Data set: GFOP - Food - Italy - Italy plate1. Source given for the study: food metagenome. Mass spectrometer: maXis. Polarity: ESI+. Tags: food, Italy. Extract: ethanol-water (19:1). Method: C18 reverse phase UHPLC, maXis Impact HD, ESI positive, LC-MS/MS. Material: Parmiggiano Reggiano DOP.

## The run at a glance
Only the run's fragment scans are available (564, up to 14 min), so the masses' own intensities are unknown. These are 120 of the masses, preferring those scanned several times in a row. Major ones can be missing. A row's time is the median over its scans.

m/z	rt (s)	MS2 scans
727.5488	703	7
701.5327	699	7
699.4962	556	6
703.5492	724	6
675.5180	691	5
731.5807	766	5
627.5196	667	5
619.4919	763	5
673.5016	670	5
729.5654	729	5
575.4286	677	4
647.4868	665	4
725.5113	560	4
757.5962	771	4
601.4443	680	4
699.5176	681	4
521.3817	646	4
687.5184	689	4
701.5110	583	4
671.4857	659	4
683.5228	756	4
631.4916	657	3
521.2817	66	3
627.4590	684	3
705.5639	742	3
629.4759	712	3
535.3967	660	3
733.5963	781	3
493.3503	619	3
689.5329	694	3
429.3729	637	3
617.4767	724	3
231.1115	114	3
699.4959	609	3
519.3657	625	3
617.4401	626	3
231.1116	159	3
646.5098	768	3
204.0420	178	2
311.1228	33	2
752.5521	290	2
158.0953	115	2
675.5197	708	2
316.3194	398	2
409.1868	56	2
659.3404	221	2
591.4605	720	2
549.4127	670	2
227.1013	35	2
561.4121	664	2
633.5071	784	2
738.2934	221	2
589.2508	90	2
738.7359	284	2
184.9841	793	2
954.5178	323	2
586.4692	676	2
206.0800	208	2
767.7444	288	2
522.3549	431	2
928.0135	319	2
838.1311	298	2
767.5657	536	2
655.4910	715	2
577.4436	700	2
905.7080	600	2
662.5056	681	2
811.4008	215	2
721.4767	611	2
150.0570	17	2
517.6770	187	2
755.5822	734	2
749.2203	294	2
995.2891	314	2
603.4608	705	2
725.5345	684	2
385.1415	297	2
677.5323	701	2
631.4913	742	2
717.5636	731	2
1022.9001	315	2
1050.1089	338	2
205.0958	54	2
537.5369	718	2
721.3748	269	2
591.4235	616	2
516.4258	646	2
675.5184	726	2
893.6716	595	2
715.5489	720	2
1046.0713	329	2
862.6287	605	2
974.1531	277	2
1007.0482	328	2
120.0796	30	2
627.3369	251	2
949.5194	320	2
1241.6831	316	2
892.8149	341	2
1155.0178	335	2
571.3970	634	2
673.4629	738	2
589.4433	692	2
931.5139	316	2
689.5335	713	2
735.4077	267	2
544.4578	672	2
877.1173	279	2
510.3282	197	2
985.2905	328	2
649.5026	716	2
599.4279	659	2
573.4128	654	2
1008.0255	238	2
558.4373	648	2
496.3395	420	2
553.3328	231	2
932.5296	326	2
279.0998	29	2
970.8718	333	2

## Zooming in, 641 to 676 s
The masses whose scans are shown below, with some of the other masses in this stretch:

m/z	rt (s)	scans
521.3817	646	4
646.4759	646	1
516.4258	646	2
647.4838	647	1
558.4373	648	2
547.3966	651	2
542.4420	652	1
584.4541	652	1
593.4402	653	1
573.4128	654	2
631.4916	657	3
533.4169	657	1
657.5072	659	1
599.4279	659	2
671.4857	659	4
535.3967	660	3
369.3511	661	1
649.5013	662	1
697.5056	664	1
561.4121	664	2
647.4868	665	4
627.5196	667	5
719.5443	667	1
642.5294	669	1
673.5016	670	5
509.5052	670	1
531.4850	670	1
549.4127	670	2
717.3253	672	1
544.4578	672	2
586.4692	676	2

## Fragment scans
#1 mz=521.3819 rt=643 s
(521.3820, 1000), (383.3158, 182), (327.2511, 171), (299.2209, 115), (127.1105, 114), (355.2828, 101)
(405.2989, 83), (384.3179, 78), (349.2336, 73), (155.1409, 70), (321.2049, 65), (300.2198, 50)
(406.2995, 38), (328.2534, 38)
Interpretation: C29H54NaO6+; most likely C29H54O6 as [M+Na]+. No structure assigned. Confidence 1.00.
Assigned peaks:
- 383.3158 = C23H43O4+
- 355.2828 = C21H39O4+
- 349.2336 = C19H34NaO4+
- 327.2511 = C19H35O4+
- 299.2209 = C17H31O4+
- 155.1409 = C10H19O+
- 127.1105 = C8H15O+

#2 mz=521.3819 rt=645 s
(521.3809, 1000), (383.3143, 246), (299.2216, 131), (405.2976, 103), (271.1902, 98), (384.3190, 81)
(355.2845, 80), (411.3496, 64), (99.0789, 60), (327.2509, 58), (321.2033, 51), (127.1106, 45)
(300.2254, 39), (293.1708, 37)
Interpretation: C29H54NaO6+; most likely C29H54O6 as [M+Na]+. No structure assigned. Confidence 0.97.
Assigned peaks:
- 521.3809 = precursor
- 405.2976 = C23H42NaO4+
- 383.3143 = C23H43O4+
- 355.2845 = C21H39O4+
- 321.2033 = C17H30NaO4+
- 299.2216 = C17H31O4+
- 293.1708 = C15H26NaO4+
- 271.1902 = C15H27O4+
- 127.1106 = C8H15O+
- 99.0789 = C6H11O+

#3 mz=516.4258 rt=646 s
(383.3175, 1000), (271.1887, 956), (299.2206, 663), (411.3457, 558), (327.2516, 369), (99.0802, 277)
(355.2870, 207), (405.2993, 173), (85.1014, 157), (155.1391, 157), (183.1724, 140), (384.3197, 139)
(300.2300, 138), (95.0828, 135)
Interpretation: Comes out with scan 1, and the two masses fit one molecule, C29H54O6, as [M+Na]+ there and [M+NH4]+ here. That would make the ion C29H58NO6+.
Assigned peaks:
- 411.3457 = C25H47O4+
- 327.2516 = C19H35O4+
- 299.2206 = C17H31O4+
- 271.1887 = C15H27O4+
- 183.1724 = C12H23O+
- 99.0802 = C6H11O+
- 85.1014 = C6H13+

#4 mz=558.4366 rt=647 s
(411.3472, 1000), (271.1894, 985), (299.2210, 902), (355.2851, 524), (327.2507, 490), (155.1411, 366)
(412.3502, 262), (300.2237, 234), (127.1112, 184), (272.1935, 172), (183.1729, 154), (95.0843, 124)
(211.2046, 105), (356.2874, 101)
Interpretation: Best ion formula, uncertain: C31H60NO7+. Confidence 0.61.
Assigned peaks:
- 327.2507 = C19H35O4+
- 299.2210 = C17H31O4+
- 271.1894 = C15H27O4+
- 211.2046 = C14H27O+
- 183.1729 = C12H23O+
- 155.1411 = C10H19O+
- 127.1112 = C8H15O+
- 95.0843 = C7H11+

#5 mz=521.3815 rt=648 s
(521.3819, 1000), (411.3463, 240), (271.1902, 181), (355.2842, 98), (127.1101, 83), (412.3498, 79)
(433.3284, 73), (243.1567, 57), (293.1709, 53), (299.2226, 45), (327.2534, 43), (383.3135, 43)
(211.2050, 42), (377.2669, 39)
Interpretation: C29H54NaO6+; most likely C29H54O6 as [M+Na]+. No structure assigned. Confidence 0.98.
Assigned peaks:
- 521.3819 = precursor
- 411.3463 = C25H47O4+
- 355.2842 = C21H39O4+
- 327.2534 = C19H35O4+
- 293.1709 = C15H26NaO4+
- 271.1902 = C15H27O4+
- 211.2050 = C14H27O+
- 127.1101 = C8H15O+

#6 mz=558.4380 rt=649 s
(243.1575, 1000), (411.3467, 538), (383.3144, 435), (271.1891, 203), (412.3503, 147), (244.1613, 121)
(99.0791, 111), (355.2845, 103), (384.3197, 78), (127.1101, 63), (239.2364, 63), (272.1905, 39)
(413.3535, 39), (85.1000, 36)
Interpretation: The ion is C31H60NO7+. Confidence 0.91.
Assigned peaks:
- 383.3144 = C23H43O4+
- 355.2845 = C21H39O4+
- 271.1891 = C15H27O4+
- 243.1575 = C13H23O4+
- 239.2364 = C16H31O+
- 127.1101 = C8H15O+
- 99.0791 = C6H11O+

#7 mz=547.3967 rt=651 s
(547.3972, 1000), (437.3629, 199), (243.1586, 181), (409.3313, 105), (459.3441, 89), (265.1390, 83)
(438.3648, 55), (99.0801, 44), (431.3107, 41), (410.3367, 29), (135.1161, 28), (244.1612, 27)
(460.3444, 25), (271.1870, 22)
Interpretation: Best ion formula, uncertain: C31H56NaO6+.
Assigned peaks:
- 547.3972 = precursor
- 437.3629 = C27H49O4+
- 431.3107 = C25H44NaO4+
- 409.3313 = C25H45O4+
- 243.1586 = C13H23O4+
- 135.1161 = C10H15+
- 99.0801 = C6H11O+

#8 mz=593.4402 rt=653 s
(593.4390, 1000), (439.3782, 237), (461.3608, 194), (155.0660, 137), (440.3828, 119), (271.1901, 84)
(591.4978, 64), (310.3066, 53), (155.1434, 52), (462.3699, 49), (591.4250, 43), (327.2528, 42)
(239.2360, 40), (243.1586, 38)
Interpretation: Best ion formula, uncertain: C33H62NaO7+.
Assigned peaks:
- 593.4390 = precursor
- 439.3782 = C27H51O4+
- 327.2528 = C19H35O4+
- 271.1901 = C15H27O4+
- 243.1586 = C13H23O4+
- 239.2360 = C16H31O+
- 155.0660 = C6H12NaO3+

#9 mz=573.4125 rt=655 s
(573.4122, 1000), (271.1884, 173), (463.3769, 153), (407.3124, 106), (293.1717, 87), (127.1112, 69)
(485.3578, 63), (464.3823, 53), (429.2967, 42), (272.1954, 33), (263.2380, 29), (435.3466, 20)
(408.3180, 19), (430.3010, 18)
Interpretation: Best ion formula, uncertain: C33H58NaO6+.
Assigned peaks:
- 573.4122 = precursor
- 463.3769 = C29H51O4+
- 435.3466 = C27H47O4+
- 429.2967 = C25H42NaO4+
- 271.1884 = C15H27O4+
- 127.1112 = C8H15O+

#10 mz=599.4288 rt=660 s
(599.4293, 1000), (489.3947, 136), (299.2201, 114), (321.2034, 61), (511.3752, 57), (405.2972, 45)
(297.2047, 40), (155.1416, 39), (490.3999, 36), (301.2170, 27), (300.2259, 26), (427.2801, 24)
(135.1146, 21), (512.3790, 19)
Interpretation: The ion is C35H60NaO6+. Confidence 0.99.
Assigned peaks:
- 599.4293 = precursor
- 427.2801 = C25H40NaO4+
- 299.2201 = C17H31O4+
- 297.2047 = C17H29O4+
- 155.1416 = C10H19O+

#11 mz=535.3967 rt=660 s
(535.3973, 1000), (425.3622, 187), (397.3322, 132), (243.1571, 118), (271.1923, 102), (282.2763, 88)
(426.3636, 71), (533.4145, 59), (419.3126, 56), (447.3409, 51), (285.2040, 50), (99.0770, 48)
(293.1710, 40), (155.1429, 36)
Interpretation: Best ion formula, uncertain: C30H56NaO6+.
Assigned peaks:
- 535.3973 = precursor
- 425.3622 = C26H49O4+
- 419.3126 = C24H44NaO4+
- 243.1571 = C13H23O4+
- 155.1429 = C10H19O+

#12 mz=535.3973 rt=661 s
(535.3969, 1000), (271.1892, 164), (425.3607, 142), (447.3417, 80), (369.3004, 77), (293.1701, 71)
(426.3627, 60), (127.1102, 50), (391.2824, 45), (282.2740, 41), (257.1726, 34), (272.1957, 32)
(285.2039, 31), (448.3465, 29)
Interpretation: Best ion formula, uncertain: C30H56NaO6+.
Assigned peaks:
- 535.3969 = precursor
- 369.3004 = C22H41O4+
- 271.1892 = C15H27O4+
- 127.1102 = C8H15O+

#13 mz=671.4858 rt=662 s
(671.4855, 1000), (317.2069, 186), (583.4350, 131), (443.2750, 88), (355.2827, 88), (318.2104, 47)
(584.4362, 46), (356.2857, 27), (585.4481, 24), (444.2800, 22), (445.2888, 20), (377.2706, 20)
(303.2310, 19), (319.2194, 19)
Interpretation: Best ion formula, uncertain: C39H68NaO7+. Confidence 0.56.
Assigned peaks:
- 671.4855 = precursor
- 583.4350 = C37H59O5+
- 443.2750 = C25H40NaO5+
- 355.2827 = C21H39O4+
- 319.2194 = C18H32NaO3+
- 303.2310 = C20H31O2+

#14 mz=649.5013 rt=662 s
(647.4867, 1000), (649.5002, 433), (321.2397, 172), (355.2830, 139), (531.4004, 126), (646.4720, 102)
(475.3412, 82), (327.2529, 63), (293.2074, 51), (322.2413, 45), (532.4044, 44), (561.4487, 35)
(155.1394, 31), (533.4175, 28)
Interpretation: Candidate ion formulas, none certain: C39H69O7+ 0.62. The first would be C39H68O7 as [M+H]+. Assuming C39H69O7+: fragments: 531.4004 C33H55O5+, 475.3412 C29H47O5+, 355.2830 C21H39O4+, 327.2529 C19H35O4+, 321.2397 C20H33O3+, 293.2074 C18H29O3+. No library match.

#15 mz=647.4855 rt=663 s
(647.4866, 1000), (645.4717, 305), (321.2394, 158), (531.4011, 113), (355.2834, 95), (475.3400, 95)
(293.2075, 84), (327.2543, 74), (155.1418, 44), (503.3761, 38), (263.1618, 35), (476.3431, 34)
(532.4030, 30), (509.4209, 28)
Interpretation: Best ion formula, uncertain: C37H68NaO7+. This scan alone may not settle the call. Confidence 0.67.
Assigned peaks:
- 647.4866 = precursor
- 531.4011 = C31H56NaO5+
- 475.3400 = C27H48NaO5+
- 355.2834 = C21H39O4+
- 155.1418 = C10H19O+

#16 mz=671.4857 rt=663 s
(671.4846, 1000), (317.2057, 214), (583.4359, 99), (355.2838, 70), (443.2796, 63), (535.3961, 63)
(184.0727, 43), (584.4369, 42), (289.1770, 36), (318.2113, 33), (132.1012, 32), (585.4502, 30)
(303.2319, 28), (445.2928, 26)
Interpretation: Best ion formula, uncertain: C39H68NaO7+. Confidence 0.56.
Assigned peaks:
- 671.4846 = precursor
- 585.4502 = C37H61O5+
- 583.4359 = C37H59O5+
- 355.2838 = C21H39O4+
- 303.2319 = C20H31O2+

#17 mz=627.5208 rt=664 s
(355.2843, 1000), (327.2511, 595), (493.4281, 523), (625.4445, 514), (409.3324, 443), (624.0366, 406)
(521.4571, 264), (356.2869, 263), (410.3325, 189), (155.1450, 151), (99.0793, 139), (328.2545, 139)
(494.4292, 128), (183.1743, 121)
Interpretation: No formula scored well. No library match.

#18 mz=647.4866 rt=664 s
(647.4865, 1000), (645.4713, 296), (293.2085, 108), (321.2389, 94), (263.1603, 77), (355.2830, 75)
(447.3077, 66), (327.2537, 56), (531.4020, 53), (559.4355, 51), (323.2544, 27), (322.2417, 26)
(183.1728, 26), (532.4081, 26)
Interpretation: Best ion formula, uncertain: C37H68NaO7+. This scan alone may not settle the call. Confidence 0.71.
Assigned peaks:
- 647.4865 = precursor
- 559.4355 = C35H59O5+
- 531.4020 = C31H56NaO5+
- 447.3077 = C25H44NaO5+
- 355.2830 = C21H39O4+
- 183.1728 = C12H23O+

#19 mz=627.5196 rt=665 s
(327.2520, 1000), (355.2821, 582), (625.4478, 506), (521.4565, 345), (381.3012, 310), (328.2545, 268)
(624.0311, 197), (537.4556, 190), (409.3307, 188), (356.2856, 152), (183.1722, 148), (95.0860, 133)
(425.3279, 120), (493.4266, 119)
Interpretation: By mass alone: 95.0860 C7H11+. No formula scored well. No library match.

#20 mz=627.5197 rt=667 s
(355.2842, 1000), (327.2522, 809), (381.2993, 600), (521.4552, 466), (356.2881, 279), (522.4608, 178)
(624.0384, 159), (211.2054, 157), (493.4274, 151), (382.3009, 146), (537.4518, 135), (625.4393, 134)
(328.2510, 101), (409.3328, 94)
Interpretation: No formula scored well. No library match.

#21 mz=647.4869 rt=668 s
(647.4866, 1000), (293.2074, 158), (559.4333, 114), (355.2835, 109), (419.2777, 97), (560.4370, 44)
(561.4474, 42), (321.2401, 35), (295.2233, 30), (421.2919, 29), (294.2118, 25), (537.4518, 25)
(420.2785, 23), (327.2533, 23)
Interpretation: Best ion formula, uncertain: C37H68NaO7+. This scan alone may not settle the call. Confidence 0.74.
Assigned peaks:
- 647.4866 = precursor
- 537.4518 = C33H61O5+
- 355.2835 = C21H39O4+
- 327.2533 = C19H35O4+

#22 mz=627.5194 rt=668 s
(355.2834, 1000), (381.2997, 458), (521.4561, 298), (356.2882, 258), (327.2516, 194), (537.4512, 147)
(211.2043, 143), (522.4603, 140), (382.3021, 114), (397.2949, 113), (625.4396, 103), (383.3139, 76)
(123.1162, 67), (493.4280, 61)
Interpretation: By mass alone: 123.1162 C9H15+. Candidate ion formulas, none certain: C37H71O7+ 0.47. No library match.

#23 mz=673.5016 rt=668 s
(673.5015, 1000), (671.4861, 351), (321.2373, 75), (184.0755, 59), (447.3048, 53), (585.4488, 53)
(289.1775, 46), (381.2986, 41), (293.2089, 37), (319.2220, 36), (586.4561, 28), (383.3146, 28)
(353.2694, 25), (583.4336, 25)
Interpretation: Best ion formula, uncertain: C39H70NaO7+. This scan alone may not settle the call.

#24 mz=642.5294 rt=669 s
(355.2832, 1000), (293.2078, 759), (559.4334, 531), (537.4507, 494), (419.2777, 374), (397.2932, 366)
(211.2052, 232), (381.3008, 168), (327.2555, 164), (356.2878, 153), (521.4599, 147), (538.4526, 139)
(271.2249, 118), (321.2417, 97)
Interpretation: Best ion formula, uncertain: C37H72NO7+. Confidence 0.54.
Assigned peaks:
- 397.2932 = C23H41O5+
- 355.2832 = C21H39O4+
- 321.2417 = C20H33O3+
- 293.2078 = C18H29O3+
- 271.2249 = C16H31O3+
- 211.2052 = C14H27O+

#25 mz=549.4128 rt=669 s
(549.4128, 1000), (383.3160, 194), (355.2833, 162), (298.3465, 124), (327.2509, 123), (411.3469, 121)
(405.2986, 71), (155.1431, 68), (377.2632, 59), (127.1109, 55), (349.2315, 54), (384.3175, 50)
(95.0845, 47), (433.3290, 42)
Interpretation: Best ion formula, uncertain: C31H58NaO6+.
Assigned peaks:
- 549.4128 = precursor
- 433.3290 = C25H46NaO4+
- 411.3469 = C25H47O4+
- 383.3160 = C23H43O4+
- 377.2632 = C21H38NaO4+
- 355.2833 = C21H39O4+
- 349.2315 = C19H34NaO4+
- 155.1431 = C10H19O+
- 127.1109 = C8H15O+
- 95.0845 = C7H11+

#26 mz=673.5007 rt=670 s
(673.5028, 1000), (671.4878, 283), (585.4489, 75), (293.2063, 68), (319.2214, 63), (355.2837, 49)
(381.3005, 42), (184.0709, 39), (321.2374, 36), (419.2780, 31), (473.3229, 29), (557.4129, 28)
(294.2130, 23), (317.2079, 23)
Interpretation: Best ion formula, uncertain: C39H70NaO7+. This scan alone may not settle the call. Confidence 0.70.
Assigned peaks:
- 673.5028 = precursor
- 557.4129 = C33H58NaO5+
- 473.3229 = C27H46NaO5+
- 419.2780 = C25H39O5+
- 355.2837 = C21H39O4+

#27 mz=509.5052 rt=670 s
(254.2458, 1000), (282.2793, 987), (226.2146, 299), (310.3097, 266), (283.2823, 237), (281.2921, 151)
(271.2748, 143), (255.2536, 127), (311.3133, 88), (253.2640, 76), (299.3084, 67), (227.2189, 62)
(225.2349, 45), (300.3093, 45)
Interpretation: Tentatively N-[2-(tetradecanoylamino)ethyl]hexadecanamide, CCCCCCCCCCCCCCCC(=O)NCCNC(=O)CCCCCCCCCCCCC or a related isomer (C32H64N2O2, [M+H]+). Confidence 0.50.
Assigned peaks:
- 310.3097 = C20H40NO+
- 282.2793 = C18H36NO+
- 281.2921 = C18H37N2+
- 254.2458 = C16H32NO+
- 253.2640 = C16H33N2+
- 226.2146 = C14H28NO+

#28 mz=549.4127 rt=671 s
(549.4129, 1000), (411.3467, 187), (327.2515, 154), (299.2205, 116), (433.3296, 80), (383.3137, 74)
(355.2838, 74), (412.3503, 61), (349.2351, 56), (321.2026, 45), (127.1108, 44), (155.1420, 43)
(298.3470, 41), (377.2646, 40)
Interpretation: Best ion formula, uncertain: C31H58NaO6+.
Assigned peaks:
- 549.4129 = precursor
- 411.3467 = C25H47O4+
- 377.2646 = C21H38NaO4+
- 355.2838 = C21H39O4+
- 349.2351 = C19H34NaO4+
- 327.2515 = C19H35O4+
- 321.2026 = C17H30NaO4+
- 299.2205 = C17H31O4+
- 155.1420 = C10H19O+
- 127.1108 = C8H15O+

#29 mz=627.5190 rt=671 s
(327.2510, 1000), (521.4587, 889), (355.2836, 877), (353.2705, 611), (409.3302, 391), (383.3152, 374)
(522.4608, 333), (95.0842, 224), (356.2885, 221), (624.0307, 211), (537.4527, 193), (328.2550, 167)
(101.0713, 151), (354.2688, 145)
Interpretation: By mass alone: 101.0713 C4H9N2O+. No formula scored well. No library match.

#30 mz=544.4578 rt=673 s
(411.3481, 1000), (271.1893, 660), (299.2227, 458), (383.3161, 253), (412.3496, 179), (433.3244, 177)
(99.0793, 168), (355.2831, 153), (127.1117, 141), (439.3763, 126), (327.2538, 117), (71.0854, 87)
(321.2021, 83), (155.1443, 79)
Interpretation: The ion is C31H62NO6+. Confidence 1.00.
Assigned peaks:
- 439.3763 = C27H51O4+
- 383.3161 = C23H43O4+
- 355.2831 = C21H39O4+
- 271.1893 = C15H27O4+
- 127.1117 = C8H15O+
- 99.0793 = C6H11O+
- 71.0854 = C5H11+

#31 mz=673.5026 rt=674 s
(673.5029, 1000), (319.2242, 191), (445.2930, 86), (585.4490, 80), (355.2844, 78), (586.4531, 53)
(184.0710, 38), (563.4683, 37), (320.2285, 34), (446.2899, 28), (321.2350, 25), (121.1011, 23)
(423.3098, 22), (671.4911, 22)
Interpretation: Best ion formula, uncertain: C39H70NaO7+.
Assigned peaks:
- 673.5029 = precursor
- 445.2930 = C25H42NaO5+
- 423.3098 = C25H43O5+
- 355.2844 = C21H39O4+
- 321.2350 = C18H34NaO3+
- 121.1011 = C9H13+

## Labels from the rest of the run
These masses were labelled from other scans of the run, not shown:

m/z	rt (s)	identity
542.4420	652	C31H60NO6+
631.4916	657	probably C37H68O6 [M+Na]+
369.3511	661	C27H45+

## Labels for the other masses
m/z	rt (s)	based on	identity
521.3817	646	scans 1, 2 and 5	probably C29H54O6 [M+Na]+
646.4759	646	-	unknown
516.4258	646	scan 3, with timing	probably [M+NH4]+ of the molecule that gives 521.3817 (C29H54O6)
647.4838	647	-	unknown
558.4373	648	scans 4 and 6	tentatively C31H60NO7+
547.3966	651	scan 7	tentatively C31H56NaO6+
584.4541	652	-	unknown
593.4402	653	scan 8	tentatively C33H62NaO7+
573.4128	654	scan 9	tentatively C33H58NaO6+
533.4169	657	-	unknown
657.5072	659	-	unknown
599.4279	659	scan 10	C35H60NaO6+
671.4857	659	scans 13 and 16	tentatively C39H68NaO7+
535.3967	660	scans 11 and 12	tentatively C30H56NaO6+
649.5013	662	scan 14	unknown
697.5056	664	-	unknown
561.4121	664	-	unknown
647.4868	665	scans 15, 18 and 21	tentatively C37H68NaO7+
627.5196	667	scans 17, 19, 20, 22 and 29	unknown
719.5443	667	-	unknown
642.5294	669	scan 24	tentatively C37H72NO7+
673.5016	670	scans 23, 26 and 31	tentatively C39H70NaO7+
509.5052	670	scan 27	tentatively N-[2-(tetradecanoylamino)ethyl]hexadecanamide or an isomer, C32H64N2O2 [M+H]+, usually a lab contaminant
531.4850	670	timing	probably [M+Na]+ of the molecule that gives 509.5052 (C32H64N2O2), usually a lab contaminant
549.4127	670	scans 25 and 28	tentatively C31H58NaO6+
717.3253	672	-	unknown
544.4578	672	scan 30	C31H62NO6+
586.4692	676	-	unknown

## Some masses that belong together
- At 646 s, 2 masses probably come from one molecule, C29H54O6: 521.3817 [M+Na]+ and 516.4258 [M+NH4]+.
- At 670 s, 2 masses probably come from one molecule, tentatively N-[2-(tetradecanoylamino)ethyl]hexadecanamide or an isomer (C32H64N2O2), usually a lab contaminant: 509.5052 [M+H]+ and 531.4850 [M+Na]+.